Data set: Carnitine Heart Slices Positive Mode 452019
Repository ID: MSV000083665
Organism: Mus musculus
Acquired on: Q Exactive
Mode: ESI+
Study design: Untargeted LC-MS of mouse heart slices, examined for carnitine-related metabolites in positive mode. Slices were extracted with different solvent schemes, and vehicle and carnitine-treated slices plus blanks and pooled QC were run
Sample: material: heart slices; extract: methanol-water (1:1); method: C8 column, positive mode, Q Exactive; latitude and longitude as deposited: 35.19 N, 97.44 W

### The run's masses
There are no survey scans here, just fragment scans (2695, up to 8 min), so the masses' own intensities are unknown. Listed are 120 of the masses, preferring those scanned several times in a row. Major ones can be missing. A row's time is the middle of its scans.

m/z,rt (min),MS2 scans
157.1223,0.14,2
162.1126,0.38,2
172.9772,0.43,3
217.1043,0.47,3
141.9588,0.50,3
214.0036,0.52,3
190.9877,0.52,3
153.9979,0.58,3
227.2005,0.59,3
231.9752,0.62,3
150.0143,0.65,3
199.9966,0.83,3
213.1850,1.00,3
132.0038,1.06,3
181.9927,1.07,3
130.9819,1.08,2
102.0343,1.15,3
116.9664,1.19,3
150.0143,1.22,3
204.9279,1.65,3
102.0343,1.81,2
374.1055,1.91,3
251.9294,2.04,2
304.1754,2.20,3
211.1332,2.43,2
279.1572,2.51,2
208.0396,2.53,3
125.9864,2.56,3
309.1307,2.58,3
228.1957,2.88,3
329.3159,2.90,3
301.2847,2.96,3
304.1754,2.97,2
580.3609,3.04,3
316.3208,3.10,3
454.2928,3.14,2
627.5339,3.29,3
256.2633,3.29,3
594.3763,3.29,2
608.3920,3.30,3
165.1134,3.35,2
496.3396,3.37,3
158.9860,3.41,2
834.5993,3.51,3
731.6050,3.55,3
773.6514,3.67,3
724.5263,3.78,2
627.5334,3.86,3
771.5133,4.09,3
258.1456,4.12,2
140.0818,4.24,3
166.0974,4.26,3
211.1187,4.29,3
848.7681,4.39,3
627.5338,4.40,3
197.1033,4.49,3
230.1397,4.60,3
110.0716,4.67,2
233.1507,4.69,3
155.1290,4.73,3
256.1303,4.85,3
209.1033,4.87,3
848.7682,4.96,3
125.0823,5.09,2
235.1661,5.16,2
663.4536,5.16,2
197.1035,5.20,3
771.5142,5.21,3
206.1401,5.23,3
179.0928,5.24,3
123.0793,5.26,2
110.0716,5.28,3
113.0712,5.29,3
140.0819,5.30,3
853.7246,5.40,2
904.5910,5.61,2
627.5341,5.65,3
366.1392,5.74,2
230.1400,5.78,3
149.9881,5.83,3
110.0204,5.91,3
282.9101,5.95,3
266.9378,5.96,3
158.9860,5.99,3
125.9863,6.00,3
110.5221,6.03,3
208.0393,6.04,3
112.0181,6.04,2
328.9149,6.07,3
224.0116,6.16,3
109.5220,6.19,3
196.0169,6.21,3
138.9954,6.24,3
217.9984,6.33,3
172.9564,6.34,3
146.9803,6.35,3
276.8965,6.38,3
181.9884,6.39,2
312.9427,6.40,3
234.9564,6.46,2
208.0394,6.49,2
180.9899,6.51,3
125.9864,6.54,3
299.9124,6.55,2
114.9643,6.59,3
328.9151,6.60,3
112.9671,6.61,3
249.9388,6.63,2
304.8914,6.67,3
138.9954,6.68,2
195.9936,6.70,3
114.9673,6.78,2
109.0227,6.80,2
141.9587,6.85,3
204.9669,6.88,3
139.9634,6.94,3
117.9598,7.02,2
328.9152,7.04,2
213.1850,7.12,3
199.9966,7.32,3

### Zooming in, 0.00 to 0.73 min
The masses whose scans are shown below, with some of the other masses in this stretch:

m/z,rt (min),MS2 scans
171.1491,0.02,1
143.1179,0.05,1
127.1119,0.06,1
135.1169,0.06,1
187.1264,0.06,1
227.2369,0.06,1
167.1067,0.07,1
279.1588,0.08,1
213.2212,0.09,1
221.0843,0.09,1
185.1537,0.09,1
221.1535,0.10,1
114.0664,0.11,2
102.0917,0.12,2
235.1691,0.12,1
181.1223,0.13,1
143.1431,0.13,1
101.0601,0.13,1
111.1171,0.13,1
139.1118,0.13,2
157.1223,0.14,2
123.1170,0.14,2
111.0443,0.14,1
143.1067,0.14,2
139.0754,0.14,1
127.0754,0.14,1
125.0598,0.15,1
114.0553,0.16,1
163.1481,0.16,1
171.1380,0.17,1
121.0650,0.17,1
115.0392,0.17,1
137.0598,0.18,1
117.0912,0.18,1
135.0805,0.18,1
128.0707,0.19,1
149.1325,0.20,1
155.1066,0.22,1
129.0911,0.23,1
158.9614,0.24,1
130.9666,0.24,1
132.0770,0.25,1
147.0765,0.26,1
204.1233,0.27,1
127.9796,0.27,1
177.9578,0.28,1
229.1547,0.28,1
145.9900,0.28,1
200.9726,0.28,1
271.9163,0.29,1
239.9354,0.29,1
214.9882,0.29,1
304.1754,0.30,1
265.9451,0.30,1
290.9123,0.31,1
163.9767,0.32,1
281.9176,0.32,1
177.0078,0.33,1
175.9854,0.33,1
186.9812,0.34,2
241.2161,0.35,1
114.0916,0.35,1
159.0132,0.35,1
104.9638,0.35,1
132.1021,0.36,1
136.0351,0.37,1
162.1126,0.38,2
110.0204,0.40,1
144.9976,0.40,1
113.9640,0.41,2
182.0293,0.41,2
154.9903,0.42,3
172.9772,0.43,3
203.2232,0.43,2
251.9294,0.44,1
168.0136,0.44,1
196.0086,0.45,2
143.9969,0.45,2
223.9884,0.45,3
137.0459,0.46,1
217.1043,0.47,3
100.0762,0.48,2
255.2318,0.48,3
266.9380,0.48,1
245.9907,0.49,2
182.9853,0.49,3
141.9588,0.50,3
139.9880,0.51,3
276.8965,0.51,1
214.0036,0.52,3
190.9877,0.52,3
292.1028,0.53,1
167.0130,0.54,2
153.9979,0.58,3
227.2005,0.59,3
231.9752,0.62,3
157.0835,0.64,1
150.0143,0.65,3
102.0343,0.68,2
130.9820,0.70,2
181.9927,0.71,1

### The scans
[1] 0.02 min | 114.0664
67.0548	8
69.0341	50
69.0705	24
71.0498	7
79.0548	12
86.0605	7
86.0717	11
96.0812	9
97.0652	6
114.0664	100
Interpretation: C4H8N3O+; most likely C4H7N3O as [M+H]+. No structure assigned.

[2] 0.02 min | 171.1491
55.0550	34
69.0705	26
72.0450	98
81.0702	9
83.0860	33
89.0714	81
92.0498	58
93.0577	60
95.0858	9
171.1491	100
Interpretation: C9H19N2O+; most likely C9H18N2O as [M+H]+. No structure assigned.
Fragment ions: 171.1491 = C9H19N2O+ precursor; 95.0858 = C7H11+ (loss of C2H8N2O); 93.0577 = C6H7N+•; 92.0498 = C6H6N+; 89.0714 = C3H9N2O+ (loss of C6H10); 83.0860 = C6H11+ (loss of C3H8N2O); 81.0702 = C6H9+ (loss of C3H10N2O); 72.0450 = C3H6NO+ (loss of C6H13N); 69.0705 = C5H9+; 55.0550 = C4H7+
Ranked candidates for C9H18N2O [M+H]+: 3-Cyclohexyl-1,1-dimethylurea, CN(C)C(=O)NC1CCCCC1, p=0.16; not listed, p=0.84

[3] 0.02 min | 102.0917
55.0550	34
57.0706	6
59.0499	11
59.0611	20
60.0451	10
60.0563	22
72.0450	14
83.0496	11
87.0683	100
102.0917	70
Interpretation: Ion formula probably C5H12NO+.
Fragment ions: 102.0917 = C5H12NO+ precursor; 72.0450 = C3H6NO+ (loss of C2H6); 60.0451 = C2H6NO+ (loss of C3H6); 59.0499 = C3H7O+ (loss of C2H5N); 57.0706 = C4H9+ (loss of CH3NO); 55.0550 = C4H7+ (loss of CH5NO)

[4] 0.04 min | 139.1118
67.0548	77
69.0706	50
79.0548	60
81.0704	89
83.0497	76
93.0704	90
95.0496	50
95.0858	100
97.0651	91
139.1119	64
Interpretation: Neutral losses: C3H6 to 97.0651, C2H6O to 93.0704, C4H8 to 83.0497. By mass alone: 97.0651 C6H9O+, 95.0858 C7H11+, 95.0496 C6H7O+, 93.0704 C7H9+, 83.0497 C5H7O+, 81.0704 C6H9+, 79.0548 C6H7+, 69.0706 C5H9+, 67.0548 C5H7+.

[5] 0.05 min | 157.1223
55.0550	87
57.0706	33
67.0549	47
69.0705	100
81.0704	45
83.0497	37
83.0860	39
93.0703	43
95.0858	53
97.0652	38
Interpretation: By mass alone: 97.0652 C6H9O+, 95.0858 C7H11+, 83.0860 C6H11+, 83.0497 C5H7O+, 81.0704 C6H9+, 69.0705 C5H9+, 67.0549 C5H7+, 57.0706 C4H9+, 55.0550 C4H7+.

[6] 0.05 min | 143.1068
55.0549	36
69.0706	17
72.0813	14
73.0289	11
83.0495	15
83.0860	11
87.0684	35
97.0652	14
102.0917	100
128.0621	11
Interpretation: C8H15O2+; most likely C8H14O2 as [M+H]+. No structure assigned. Some main peaks are unassigned, so the spectrum may be mixed.

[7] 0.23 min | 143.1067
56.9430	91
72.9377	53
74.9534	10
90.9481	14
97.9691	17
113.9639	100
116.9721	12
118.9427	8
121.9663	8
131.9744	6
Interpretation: Reads as inorganic or metal-containing ion.

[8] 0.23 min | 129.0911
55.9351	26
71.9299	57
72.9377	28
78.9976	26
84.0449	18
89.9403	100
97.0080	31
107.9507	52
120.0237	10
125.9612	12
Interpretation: The ion is C7H13O2+. A better scan would help confirm this. Some main peaks are unassigned, so the spectrum may be mixed.

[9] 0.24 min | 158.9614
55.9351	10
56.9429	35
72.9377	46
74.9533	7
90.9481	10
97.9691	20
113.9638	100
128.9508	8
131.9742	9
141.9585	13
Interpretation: Reads as salt cluster ion.

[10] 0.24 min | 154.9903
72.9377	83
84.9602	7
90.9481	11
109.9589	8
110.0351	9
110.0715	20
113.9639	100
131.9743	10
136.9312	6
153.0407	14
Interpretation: Likely iron adduct ion: FeC4H7N2O+.

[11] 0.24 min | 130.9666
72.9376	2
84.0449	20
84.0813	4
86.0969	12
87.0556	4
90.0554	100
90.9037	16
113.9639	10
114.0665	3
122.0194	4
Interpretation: Likely iron adduct ion: FeC2H5NO2+. A better scan would help confirm this.

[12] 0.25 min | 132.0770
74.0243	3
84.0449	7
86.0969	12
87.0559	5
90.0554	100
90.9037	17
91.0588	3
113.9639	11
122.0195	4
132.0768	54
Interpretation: Likely Creatine, CN(CC(=O)O)C(=N)N (C4H9N3O2, [M+H]+). Likely class: Carboxylic acids and derivatives.
Fragment ions: 132.0768 = C4H10N3O2+ precursor; 90.0554 = C3H8NO2+ (loss of CH2N2); 87.0559 = C3H7N2O+ (loss of CH3NO)
Ranked candidates for C4H9N3O2 [M+H]+: Creatine, CN(CC(=O)O)C(=N)N, p=0.81; not listed, p=0.19

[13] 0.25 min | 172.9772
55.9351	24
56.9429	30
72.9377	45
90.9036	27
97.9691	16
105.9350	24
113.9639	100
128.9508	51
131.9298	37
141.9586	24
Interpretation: Reads as inorganic or metal-containing ion.

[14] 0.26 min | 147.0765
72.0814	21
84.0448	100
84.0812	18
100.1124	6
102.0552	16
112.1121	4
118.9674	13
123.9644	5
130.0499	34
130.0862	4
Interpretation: Likely Glutamine, NC(=O)CCC(N)C(=O)O (C5H10N2O3, [M+H]+). Likely class: Carboxylic acids and derivatives.
Fragment ions: 130.0499 = C5H8NO3+ (loss of NH3); 102.0552 = C4H8NO2+ (loss of CH3NO); 84.0448 = C4H6NO+ (loss of CH5NO2); 72.0814 = C4H10N+ (loss of CHNO3)
Ranked candidates for C5H10N2O3 [M+H]+: Glutamine, NC(=O)CCC(N)C(=O)O, p=0.89; not listed, p=0.11

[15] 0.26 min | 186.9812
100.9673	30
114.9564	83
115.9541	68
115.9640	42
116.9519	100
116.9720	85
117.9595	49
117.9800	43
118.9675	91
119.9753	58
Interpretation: Reads as inorganic or metal-containing ion.

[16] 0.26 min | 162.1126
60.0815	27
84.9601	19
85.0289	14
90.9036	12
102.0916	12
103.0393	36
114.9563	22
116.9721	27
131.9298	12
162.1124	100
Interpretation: The ion is C7H16NO3+.

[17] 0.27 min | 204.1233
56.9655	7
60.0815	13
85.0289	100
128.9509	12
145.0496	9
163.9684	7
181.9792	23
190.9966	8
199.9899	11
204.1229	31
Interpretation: Tentatively Acetylcarnitine, CC(=O)OC(CC(=O)O)C[N+](C)(C)C (C9H18NO4, [M]+).
Fragment ions: 204.1229 = C9H18NO4+ precursor; 145.0496 = C6H9O4+ (loss of C3H9N); 85.0289 = C4H5O2+; 60.0815 = C3H10N+
Ranked candidates for C9H18NO4 [M]+: Acetylcarnitine, CC(=O)OC(CC(=O)O)C[N+](C)(C)C, p=0.58; not listed, p=0.42

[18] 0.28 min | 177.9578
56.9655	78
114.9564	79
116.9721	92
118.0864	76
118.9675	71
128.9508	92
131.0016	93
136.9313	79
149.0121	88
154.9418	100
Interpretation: Reads as inorganic or metal-containing ion.

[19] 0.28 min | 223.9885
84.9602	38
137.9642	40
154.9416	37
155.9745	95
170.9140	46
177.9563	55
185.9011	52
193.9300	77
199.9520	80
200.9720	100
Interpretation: Reads as inorganic or metal-containing ion.

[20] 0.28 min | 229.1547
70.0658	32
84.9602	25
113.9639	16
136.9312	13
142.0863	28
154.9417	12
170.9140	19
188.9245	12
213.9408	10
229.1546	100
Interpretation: Ion formula probably C11H21N2O3+.

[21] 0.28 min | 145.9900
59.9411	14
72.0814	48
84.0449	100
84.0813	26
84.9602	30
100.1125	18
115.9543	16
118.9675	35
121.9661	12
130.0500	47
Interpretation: Not annotated.

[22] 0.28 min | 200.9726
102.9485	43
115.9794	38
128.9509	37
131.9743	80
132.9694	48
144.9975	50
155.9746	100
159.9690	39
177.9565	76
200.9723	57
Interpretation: Reads as inorganic or metal-containing ion.

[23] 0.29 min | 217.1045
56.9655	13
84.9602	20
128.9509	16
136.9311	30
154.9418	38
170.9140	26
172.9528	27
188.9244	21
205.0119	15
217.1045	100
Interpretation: Ion formula probably C8H18NaO5+. This spectrum alone may not be enough to confirm it. Some main peaks are unassigned, so the spectrum may be mixed.

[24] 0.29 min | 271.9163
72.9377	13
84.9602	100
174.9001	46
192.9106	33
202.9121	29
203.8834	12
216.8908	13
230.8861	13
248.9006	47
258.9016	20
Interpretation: Reads as inorganic or metal-containing ion.

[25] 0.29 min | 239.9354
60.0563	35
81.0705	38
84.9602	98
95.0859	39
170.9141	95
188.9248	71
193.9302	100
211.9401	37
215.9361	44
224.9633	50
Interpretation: Reads as inorganic or metal-containing ion.

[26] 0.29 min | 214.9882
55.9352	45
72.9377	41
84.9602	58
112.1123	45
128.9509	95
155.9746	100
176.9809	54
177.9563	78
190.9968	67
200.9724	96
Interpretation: Reads as inorganic or metal-containing ion.

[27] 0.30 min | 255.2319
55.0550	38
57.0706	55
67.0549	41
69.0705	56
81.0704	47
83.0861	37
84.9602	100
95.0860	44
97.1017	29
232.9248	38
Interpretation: The ion is C16H31O2+.
Fragment ions: 97.1017 = C7H13+; 95.0860 = C7H11+; 83.0861 = C6H11+; 81.0704 = C6H9+; 69.0705 = C5H9+; 67.0549 = C5H7+; 57.0706 = C4H9+; 55.0550 = C4H7+

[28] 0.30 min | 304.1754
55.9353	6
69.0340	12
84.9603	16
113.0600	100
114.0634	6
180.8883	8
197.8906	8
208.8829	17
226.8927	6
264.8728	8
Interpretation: Tentatively C=C(C)C(=O)OCCOCCOCCOC(=O)C(=C)C (C14H22O6, [M+NH4]+).
Fragment ions: 113.0600 = C6H9O2+; 69.0340 = C4H5O+
Ranked candidates for C14H22O6 [M+NH4]+: C=C(C)C(=O)OCCOCCOCCOC(=O)C(=C)C, p=0.62; not listed, p=0.38

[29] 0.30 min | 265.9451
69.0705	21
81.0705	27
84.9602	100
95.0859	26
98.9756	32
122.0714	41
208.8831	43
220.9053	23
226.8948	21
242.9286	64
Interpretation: Not annotated.

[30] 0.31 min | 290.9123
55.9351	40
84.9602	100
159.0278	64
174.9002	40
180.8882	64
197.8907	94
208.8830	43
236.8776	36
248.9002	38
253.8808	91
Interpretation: Reads as inorganic or metal-containing ion.

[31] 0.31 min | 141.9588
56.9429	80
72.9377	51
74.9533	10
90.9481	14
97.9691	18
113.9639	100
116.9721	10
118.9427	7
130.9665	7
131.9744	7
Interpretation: Reads as inorganic or metal-containing ion.

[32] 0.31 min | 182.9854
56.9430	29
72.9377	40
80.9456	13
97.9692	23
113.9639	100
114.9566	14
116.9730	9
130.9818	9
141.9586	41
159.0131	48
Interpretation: Reads as inorganic or metal-containing ion.

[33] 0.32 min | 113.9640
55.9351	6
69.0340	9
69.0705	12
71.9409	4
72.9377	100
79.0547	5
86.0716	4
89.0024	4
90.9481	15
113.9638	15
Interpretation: Likely iron adduct ion: FeC2H4NO+. A better scan would help confirm this.

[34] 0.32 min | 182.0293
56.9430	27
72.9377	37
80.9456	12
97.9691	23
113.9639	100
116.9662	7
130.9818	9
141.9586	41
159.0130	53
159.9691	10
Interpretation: Reads as inorganic or metal-containing ion.

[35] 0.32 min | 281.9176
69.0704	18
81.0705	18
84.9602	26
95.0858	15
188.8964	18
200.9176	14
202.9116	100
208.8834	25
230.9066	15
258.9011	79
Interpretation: Reads as inorganic or metal-containing ion.

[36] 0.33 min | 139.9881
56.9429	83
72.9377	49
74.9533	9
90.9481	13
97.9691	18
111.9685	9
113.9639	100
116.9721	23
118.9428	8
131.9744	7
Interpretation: Reads as inorganic or metal-containing ion.

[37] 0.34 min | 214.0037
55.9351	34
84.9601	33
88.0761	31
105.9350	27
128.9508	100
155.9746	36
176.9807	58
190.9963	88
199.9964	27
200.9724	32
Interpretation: No confident match or formula.

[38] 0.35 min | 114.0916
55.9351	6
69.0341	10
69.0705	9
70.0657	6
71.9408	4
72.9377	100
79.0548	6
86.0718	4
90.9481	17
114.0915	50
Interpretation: Ion formula probably C6H12NO+. Some main peaks are unassigned, so the spectrum may be mixed.

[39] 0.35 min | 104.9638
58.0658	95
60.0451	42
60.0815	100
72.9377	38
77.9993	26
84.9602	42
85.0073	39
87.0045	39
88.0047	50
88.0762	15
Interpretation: Neutral losses: CH4O to 72.9377.

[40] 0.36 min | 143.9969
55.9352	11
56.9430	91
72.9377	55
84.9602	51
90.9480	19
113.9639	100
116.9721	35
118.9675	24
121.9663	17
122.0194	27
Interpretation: Reads as inorganic or metal-containing ion.

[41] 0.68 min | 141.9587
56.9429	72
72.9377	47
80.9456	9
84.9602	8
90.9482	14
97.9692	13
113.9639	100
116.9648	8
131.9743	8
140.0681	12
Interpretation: Likely iron adduct ion: FeC3H4NO2+.

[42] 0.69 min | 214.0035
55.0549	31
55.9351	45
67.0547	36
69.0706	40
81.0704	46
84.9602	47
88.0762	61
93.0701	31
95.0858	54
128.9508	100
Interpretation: Neutral losses: C5H7NO3 to 84.9602.

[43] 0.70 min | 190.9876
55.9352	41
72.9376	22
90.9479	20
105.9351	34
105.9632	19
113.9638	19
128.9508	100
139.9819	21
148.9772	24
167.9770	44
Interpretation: Reads as inorganic or metal-containing ion.

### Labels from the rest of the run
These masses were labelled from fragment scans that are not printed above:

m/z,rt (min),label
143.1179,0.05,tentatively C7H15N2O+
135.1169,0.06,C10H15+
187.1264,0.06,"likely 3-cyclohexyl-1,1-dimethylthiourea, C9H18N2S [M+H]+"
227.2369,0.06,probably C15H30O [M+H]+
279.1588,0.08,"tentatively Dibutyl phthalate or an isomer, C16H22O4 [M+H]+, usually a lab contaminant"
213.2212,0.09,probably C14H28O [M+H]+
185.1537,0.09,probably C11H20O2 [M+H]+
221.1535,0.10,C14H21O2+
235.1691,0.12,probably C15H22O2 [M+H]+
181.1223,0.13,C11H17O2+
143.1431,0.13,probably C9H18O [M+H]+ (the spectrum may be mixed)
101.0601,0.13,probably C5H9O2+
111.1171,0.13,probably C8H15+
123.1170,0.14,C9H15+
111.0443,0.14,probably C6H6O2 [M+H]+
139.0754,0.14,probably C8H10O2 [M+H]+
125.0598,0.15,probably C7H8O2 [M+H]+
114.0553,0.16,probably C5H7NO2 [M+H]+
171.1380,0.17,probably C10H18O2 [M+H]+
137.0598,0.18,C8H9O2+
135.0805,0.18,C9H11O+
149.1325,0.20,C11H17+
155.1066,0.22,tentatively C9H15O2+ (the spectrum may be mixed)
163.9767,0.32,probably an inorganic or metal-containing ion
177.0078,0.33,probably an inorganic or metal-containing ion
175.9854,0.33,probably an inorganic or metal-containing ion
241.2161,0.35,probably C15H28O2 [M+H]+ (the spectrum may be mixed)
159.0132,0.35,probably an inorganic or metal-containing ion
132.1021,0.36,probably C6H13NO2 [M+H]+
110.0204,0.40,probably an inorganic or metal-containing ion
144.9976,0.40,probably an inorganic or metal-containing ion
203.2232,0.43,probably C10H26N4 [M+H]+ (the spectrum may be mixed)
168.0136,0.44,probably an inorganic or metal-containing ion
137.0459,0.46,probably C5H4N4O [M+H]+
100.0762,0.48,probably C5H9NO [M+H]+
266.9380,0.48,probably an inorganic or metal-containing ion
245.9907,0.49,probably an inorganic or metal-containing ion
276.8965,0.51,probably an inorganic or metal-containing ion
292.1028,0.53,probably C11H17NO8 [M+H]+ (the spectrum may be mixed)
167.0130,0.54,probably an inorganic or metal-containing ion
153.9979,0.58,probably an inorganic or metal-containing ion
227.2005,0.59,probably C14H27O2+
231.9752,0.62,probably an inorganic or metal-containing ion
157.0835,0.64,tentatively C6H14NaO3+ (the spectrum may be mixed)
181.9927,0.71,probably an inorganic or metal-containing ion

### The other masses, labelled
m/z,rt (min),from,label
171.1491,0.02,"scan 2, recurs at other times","probably C9H18N2O [M+H]+ (perhaps background, or a peak's tail)"
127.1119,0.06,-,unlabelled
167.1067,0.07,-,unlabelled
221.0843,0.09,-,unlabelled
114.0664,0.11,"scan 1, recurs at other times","probably C4H7N3O [M+H]+ (perhaps background, or a peak's tail)"
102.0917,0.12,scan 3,tentatively C5H12NO+
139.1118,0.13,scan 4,unlabelled
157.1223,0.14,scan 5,unlabelled
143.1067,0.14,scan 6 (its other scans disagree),probably C8H14O2 [M+H]+ (the spectrum may be mixed)
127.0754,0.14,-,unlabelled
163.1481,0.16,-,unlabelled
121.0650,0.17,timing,probably [M+H-H2O]+ of the molecule that gives 139.0754 (C8H10O2)
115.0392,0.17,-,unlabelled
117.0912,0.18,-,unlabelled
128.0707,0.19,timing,probably [M+NH4]+ of the molecule that gives 111.0443 (C6H6O2)
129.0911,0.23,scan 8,probably C7H13O2+ (the spectrum may be mixed)
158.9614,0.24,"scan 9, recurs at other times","probably a salt cluster ion (perhaps background, or a peak's tail)"
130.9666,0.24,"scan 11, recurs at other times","probably an iron adduct ion (perhaps background, or a peak's tail)"
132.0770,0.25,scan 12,"likely Creatine, C4H9N3O2 [M+H]+"
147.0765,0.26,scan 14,"likely Glutamine, C5H10N2O3 [M+H]+"
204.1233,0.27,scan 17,"tentatively Acetylcarnitine, C9H18NO4 [M]+"
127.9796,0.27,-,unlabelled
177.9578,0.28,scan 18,probably an inorganic or metal-containing ion
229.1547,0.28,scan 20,tentatively C11H21N2O3+
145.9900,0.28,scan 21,unlabelled
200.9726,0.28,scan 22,probably an inorganic or metal-containing ion
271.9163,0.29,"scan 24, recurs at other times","probably an inorganic or metal-containing ion (perhaps background, or a peak's tail)"
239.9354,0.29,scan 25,probably an inorganic or metal-containing ion
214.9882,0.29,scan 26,probably an inorganic or metal-containing ion
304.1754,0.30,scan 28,"tentatively C=C(C)C(=O)OCCOCCOCCOC(=O)C(=C)C, C14H22O6 [M+NH4]+, usually a lab contaminant"
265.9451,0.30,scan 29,unlabelled
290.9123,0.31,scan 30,probably an inorganic or metal-containing ion
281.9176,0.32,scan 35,probably an inorganic or metal-containing ion
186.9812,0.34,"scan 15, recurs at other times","probably an inorganic or metal-containing ion (perhaps background, or a peak's tail)"
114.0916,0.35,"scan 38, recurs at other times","tentatively C6H12NO+ (the spectrum may be mixed) (perhaps background, or a peak's tail)"
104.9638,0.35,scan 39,unlabelled
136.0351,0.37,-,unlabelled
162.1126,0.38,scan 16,probably C7H16NO3+
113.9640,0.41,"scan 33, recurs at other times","probably an iron adduct ion (perhaps background, or a peak's tail)"
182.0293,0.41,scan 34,probably an inorganic or metal-containing ion
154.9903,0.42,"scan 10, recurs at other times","probably an iron adduct ion (perhaps background, or a peak's tail)"
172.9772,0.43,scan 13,probably an inorganic or metal-containing ion
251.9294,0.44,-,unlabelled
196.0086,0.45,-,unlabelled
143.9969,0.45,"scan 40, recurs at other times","probably an inorganic or metal-containing ion (perhaps background, or a peak's tail)"
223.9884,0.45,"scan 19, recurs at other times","probably an inorganic or metal-containing ion (perhaps background, or a peak's tail)"
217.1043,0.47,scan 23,tentatively C8H18NaO5+ (the spectrum may be mixed)
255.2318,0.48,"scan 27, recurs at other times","C16H31O2+ (perhaps background, or a peak's tail)"
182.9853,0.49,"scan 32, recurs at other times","probably an inorganic or metal-containing ion (perhaps background, or a peak's tail)"
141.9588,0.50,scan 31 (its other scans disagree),probably an inorganic or metal-containing ion
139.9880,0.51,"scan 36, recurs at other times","probably an inorganic or metal-containing ion (perhaps background, or a peak's tail)"
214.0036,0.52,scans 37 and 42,unlabelled
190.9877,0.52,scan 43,probably an inorganic or metal-containing ion
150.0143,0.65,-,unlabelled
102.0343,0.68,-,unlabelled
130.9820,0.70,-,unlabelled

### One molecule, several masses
- At 0.14 min, 2 masses probably come from one molecule, C6H6O2: 111.0443 [M+H]+ and 128.0707 [M+NH4]+.
- At 0.14 min, 2 masses probably come from one molecule, C8H10O2: 139.0754 [M+H]+ and 121.0650 [M+H-H2O]+.